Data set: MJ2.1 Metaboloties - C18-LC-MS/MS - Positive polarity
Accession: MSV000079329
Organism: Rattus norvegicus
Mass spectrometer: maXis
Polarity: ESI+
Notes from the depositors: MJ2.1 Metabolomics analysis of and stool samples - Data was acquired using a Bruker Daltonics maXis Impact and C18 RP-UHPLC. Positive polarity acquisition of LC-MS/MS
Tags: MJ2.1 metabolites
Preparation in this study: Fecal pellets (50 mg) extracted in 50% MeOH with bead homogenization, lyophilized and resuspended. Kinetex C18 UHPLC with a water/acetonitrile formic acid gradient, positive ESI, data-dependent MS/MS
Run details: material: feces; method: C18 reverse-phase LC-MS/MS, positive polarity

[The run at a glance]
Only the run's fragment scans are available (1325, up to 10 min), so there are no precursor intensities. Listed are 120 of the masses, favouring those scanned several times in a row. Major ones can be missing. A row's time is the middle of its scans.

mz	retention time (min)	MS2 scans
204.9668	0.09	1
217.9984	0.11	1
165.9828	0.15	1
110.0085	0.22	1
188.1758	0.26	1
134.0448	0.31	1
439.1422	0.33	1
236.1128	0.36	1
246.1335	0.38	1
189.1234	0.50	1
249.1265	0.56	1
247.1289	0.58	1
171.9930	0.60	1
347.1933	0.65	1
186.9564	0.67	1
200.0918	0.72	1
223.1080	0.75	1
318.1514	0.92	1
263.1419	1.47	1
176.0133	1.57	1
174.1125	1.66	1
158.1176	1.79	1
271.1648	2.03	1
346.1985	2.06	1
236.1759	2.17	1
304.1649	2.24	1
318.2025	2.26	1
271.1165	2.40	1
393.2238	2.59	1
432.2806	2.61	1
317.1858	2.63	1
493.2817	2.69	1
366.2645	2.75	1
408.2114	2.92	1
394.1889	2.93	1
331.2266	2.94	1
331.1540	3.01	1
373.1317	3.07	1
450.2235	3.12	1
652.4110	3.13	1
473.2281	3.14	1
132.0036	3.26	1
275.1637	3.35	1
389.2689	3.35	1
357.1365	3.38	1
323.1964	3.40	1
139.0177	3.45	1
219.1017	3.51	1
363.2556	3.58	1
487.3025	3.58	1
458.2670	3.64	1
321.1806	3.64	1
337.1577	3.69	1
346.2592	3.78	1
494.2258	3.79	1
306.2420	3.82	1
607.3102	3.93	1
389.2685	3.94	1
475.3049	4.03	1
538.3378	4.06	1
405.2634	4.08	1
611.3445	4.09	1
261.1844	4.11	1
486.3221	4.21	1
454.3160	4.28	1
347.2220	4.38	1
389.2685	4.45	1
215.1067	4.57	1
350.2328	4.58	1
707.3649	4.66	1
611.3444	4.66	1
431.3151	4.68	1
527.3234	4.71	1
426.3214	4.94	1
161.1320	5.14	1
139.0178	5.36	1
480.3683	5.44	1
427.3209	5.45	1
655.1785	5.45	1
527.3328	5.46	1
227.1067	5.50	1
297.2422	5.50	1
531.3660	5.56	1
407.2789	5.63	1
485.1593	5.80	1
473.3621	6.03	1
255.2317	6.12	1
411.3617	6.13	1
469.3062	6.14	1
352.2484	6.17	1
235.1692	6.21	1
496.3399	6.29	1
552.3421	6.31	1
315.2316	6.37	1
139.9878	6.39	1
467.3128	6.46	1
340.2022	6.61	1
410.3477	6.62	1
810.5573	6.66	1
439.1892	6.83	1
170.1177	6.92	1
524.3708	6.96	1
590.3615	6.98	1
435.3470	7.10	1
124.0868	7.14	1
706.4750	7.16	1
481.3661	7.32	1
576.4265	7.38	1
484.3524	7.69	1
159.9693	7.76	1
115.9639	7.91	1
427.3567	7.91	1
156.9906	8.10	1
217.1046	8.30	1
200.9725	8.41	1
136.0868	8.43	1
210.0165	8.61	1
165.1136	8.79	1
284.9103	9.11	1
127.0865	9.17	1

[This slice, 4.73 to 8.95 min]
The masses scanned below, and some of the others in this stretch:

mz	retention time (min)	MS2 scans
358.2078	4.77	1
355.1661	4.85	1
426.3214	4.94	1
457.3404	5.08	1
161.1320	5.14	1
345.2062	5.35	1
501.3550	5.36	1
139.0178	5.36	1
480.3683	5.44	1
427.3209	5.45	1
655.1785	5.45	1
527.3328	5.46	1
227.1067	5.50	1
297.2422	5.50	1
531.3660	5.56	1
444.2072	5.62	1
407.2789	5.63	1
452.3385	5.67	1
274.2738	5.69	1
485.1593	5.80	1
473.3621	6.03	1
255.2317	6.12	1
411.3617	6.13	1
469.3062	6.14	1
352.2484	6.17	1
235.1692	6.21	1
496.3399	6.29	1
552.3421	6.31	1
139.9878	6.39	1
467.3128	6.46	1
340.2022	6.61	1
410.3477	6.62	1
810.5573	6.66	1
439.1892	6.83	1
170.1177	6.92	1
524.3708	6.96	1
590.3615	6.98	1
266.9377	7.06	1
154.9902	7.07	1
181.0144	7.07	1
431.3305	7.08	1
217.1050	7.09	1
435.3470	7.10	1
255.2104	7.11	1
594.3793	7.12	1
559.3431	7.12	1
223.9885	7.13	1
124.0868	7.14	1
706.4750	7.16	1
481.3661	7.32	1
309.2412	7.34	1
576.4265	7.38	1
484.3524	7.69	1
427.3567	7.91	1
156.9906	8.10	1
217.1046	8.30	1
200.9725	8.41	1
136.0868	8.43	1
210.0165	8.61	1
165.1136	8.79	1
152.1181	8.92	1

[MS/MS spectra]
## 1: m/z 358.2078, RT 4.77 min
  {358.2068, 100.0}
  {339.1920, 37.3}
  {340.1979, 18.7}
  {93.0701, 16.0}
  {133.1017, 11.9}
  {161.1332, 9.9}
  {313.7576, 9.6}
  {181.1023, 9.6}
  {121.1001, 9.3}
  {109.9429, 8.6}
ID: Losses from the precursor: H2O to 340.1979. By mass alone: 133.1017 C10H13+, 93.0701 C7H9+. Formula: undetermined. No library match.

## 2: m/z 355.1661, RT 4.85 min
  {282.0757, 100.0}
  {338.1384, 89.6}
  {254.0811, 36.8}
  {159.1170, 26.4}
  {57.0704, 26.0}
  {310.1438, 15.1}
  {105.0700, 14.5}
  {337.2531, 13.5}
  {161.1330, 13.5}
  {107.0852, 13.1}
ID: Losses from the precursor: CH3NO to 310.1438. Tentative formulas, best first: C20H23N2O4+ 0.70. Assuming C20H23N2O4+: assigned ions: 338.1384 C20H20NO4+, 310.1438 C19H20NO3+, 282.0757 C16H12NO4+, 254.0811 C15H12NO3+, 161.1330 C12H17+, 159.1170 C12H15+, 107.0852 C8H11+, 105.0700 C8H9+, 57.0704 C4H9+. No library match.

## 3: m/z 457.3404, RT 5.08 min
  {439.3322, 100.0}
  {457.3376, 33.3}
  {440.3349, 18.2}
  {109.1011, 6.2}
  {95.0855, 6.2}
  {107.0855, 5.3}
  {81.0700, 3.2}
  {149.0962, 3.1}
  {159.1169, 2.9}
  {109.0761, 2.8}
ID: C28H45N2O3+; most likely C28H44N2O3 as [M+H]+. No structure assigned. Confidence 0.89.
Peaks: 95.0855: C7H11+ | 107.0855: C8H11+ | 109.1011: C8H13+ | 439.3322: C28H43N2O2+ (loss of H2O) | 457.3376: C28H45N2O3+ (precursor)

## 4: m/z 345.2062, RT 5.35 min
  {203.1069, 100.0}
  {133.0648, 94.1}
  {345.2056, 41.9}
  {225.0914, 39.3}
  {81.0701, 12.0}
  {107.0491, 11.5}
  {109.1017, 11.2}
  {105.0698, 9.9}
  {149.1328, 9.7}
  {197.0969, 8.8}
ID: C21H29O4+; most likely C21H28O4 as [M+H]+. No structure assigned. Confidence 0.76.
Peaks: 81.0701: C6H9+ | 105.0698: C8H9+ | 107.0491: C7H7O+ | 109.1017: C8H13+ | 133.0648: C9H9O+ | 149.1328: C11H17+ | 197.0969: C14H13O+ | 203.1069: C13H15O2+ | 345.2056: C21H29O4+ (precursor)

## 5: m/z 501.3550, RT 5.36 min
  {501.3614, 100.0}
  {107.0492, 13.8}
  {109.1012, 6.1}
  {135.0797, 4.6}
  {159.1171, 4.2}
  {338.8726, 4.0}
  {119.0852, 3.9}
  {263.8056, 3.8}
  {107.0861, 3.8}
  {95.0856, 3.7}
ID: By mass alone: 159.1171 C12H15+, 119.0852 C9H11+, 109.1012 C8H13+, 107.0861 C8H11+, 107.0492 C7H7O+, 95.0856 C7H11+. Formula: undetermined. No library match.

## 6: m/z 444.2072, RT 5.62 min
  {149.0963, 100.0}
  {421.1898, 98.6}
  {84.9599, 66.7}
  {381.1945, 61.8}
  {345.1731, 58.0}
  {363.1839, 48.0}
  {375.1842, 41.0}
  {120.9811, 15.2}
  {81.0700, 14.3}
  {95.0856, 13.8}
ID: By mass alone: 149.0963 C10H13O+, 95.0856 C7H11+, 81.0700 C6H9+. Formula: undetermined. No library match.

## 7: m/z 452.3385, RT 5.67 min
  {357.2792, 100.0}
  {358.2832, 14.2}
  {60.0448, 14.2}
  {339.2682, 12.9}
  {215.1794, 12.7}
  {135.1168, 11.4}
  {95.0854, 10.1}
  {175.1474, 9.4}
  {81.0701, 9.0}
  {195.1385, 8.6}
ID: C26H46NO5+; most likely C26H42O5 as [M+NH4]+. No structure assigned. Confidence 0.93. Likely class: Steroids and steroid derivatives.
Chance of each structure for C26H42O5 [M+NH4]+: CC(=O)OC1CC2CC(O)CCC2(C)C2CCC3(C)C(C(C)CCC(=O)O)CCC3C12 (0.11) | CC(=O)OC1CCC2(C)C(CCC3C2CC(O)C2(C)C(C(C)CCC(=O)O)CCC32)C1 (0.10) | CC(=O)OC1CCC2(C)C(C1)CC(O)C1C2CCC2(C)C(C(C)CCC(=O)O)CCC12 (0.09) | CC(=O)OC1CC2C(CCC3CC(O)CCC32C)C2CCC(C(C)CCC(=O)O)C12C (0.05) | not listed (0.65)
Peaks: 81.0701: C6H9+ | 95.0854: C7H11+ | 135.1168: C10H15+ | 175.1474: C13H19+ | 195.1385: C12H19O2+ | 215.1794: C16H23+ | 339.2682: C24H35O+ | 357.2792: C24H37O2+

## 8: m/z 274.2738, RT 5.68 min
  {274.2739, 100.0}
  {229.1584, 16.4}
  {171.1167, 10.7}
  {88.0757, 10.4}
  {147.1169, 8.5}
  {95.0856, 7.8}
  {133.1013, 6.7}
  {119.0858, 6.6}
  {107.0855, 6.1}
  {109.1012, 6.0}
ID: Tentative composition C16H36NO2+.

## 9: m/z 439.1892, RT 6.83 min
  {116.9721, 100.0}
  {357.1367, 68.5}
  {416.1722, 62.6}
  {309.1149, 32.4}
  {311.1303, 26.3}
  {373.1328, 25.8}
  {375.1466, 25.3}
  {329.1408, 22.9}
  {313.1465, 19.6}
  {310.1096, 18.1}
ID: Formula: undetermined. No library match.

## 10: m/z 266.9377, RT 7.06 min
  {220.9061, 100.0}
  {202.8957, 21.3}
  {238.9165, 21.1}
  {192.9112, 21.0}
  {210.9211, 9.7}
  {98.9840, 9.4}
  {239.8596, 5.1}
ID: Likely inorganic or metal-containing ion. Confidence 0.80.

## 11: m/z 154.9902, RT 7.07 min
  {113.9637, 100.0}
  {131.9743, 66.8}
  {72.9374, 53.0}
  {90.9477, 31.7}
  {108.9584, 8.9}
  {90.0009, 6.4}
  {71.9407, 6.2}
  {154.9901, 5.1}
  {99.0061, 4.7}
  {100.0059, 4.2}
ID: Likely inorganic or metal-containing ion. Confidence 0.80.

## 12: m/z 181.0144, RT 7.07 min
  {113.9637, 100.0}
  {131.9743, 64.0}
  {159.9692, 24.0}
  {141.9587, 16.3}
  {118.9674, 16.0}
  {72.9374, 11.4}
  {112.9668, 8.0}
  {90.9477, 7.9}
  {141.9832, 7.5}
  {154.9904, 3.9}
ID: Likely inorganic or metal-containing ion. Confidence 0.80.

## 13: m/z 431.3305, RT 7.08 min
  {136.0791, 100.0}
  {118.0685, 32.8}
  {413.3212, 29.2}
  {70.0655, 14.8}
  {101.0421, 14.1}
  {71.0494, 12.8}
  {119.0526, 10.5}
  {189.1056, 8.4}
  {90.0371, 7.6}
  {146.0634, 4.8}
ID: Losses from the precursor: H2O to 413.3212. Tentative formulas, best first: C23H47N2O3S+ 0.51. Top candidate: [M+H]+ of C23H46N2O3S. Assuming C23H47N2O3S+: fragments: 413.3212 C23H45N2O2S+, 189.1056 C8H17N2OS+, 146.0634 C6H12NOS+, 136.0791 C5H14NOS+, 119.0526 C5H11OS+, 118.0685 C5H12NS+, 101.0421 C5H9S+, 90.0371 C3H8NS+, 71.0494 C4H7O+, 70.0655 C4H8N+. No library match.

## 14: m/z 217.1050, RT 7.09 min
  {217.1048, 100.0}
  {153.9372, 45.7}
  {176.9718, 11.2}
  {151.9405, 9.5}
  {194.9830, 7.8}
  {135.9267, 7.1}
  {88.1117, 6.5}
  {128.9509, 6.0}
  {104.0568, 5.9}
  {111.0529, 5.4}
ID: Likely inorganic or metal-containing ion. Confidence 0.80.

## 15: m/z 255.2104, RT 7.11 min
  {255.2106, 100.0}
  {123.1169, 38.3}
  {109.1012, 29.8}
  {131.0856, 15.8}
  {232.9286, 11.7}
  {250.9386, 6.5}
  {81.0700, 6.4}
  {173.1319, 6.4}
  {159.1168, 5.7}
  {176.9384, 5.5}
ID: Tentative composition C19H27+. Confidence 0.73.
Chance of each structure for C19H28O [M+H-H2O]+: CC(C)c1ccc2c(c1)C(O)C1C(C)(C)CCCC21C (0.06) | 18-Norabieta-8,11,13-trien-4-ol, CC(C)c1ccc2c(c1)CCC1C(C)(O)CCCC21C (0.04) | not listed (0.90)
Peaks: 81.0700: C6H9+ | 109.1012: C8H13+ | 123.1169: C9H15+ | 131.0856: C10H11+ | 159.1168: C12H15+ (loss of C7H12) | 173.1319: C13H17+ (loss of C6H10) | 255.2106: C19H27+ (precursor)

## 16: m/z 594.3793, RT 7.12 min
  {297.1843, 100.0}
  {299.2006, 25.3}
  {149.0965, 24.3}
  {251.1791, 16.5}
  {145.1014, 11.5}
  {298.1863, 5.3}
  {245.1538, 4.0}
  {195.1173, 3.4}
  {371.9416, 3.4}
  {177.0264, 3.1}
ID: Tentative formulas, best first: C36H52NO6+ 0.74. Assuming C36H52NO6+: fragments: 299.2006 C20H27O2+, 297.1843 C20H25O2+, 251.1791 C19H23+, 245.1538 C16H21O2+, 149.0965 C10H13O+, 145.1014 C11H13+. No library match.

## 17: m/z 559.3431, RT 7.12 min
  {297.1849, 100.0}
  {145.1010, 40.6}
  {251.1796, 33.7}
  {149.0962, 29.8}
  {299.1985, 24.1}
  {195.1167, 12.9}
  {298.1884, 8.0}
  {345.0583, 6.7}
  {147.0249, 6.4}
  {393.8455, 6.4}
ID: By mass alone: 149.0962 C10H13O+, 145.1010 C11H13+. Formula: undetermined. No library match.

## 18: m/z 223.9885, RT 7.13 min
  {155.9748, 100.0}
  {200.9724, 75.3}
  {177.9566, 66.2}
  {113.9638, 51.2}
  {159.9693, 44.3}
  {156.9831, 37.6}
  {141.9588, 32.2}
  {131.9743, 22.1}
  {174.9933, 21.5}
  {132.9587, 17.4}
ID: Likely inorganic or metal-containing ion. Confidence 0.80.

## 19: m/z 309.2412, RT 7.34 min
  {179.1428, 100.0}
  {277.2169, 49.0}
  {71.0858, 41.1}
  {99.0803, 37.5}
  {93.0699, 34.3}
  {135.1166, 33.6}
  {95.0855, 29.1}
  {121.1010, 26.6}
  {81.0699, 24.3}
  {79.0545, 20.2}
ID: A weak lead: FA 18:3;O methyl ester, C19H32O3, [M+H]+. Confidence 0.64.
Peaks: 71.0858: C5H11+ | 79.0545: C6H7+ | 81.0699: C6H9+ | 93.0699: C7H9+ | 95.0855: C7H11+ | 99.0803: C6H11O+ | 121.1010: C9H13+ | 135.1166: C10H15+ | 179.1428: C12H19O+ | 277.2169: C18H29O2+ (loss of CH4O)

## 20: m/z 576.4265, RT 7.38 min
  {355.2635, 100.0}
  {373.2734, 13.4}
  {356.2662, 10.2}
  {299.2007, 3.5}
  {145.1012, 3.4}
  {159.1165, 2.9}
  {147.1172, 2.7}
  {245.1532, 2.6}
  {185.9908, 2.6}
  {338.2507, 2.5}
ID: Tentative composition C34H58NO6+. Confidence 0.57.
Peaks: 355.2635: C24H35O2+ | 373.2734: C24H37O3+

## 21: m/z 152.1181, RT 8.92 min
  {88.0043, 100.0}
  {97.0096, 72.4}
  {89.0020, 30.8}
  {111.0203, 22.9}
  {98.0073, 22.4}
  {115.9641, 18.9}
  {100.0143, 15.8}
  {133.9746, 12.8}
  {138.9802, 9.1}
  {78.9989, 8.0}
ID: Tentative composition C8H14N3+. This spectrum alone may not be enough to confirm it. Much of the strong signal is not assigned to this ion.

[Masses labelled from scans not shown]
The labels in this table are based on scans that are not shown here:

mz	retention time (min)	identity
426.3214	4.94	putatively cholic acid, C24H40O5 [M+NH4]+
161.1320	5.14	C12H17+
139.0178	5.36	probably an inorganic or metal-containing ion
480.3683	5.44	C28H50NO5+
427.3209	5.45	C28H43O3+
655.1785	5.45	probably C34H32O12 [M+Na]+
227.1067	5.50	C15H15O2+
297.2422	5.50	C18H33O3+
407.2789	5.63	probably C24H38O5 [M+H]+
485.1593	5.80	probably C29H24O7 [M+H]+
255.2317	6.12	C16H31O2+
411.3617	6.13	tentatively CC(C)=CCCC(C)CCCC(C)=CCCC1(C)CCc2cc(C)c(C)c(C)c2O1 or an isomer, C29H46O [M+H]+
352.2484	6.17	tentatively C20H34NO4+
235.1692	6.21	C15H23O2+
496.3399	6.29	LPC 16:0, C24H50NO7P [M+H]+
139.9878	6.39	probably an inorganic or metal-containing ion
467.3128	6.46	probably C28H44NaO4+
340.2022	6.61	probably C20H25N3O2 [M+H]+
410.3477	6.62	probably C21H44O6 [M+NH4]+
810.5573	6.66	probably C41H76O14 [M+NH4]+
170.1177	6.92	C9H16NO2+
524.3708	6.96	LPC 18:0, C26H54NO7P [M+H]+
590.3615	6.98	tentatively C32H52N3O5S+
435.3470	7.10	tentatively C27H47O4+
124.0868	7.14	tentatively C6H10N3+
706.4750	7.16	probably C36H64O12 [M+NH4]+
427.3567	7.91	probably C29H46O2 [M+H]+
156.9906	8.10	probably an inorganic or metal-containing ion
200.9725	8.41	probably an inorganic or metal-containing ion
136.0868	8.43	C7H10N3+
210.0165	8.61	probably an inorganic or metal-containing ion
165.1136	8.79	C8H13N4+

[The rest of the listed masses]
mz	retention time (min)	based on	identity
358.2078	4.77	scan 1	no label
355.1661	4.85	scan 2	no label
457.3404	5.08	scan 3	probably C28H44N2O3 [M+H]+
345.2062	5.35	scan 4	probably C21H28O4 [M+H]+
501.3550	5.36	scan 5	no label
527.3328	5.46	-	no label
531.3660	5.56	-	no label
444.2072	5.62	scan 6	no label
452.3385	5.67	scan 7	probably C26H42O5 [M+NH4]+
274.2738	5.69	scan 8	tentatively C16H36NO2+
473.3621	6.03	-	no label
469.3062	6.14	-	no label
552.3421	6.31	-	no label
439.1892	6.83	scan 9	no label
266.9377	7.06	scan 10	probably an inorganic or metal-containing ion
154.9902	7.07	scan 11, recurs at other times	probably an inorganic or metal-containing ion (perhaps background, or a peak's tail)
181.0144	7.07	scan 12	probably an inorganic or metal-containing ion
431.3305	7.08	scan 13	no label
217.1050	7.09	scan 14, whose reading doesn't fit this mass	no label
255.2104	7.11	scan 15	tentatively C19H27+
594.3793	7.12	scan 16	no label
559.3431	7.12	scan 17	no label
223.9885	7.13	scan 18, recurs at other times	probably an inorganic or metal-containing ion (perhaps background, or a peak's tail)
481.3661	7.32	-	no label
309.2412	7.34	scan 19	tentatively FA 18:3;O methyl ester, C19H32O3 [M+H]+
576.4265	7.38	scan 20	tentatively C34H58NO6+
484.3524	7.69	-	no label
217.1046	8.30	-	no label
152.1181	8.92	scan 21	tentatively C8H14N3+ (the spectrum may be mixed)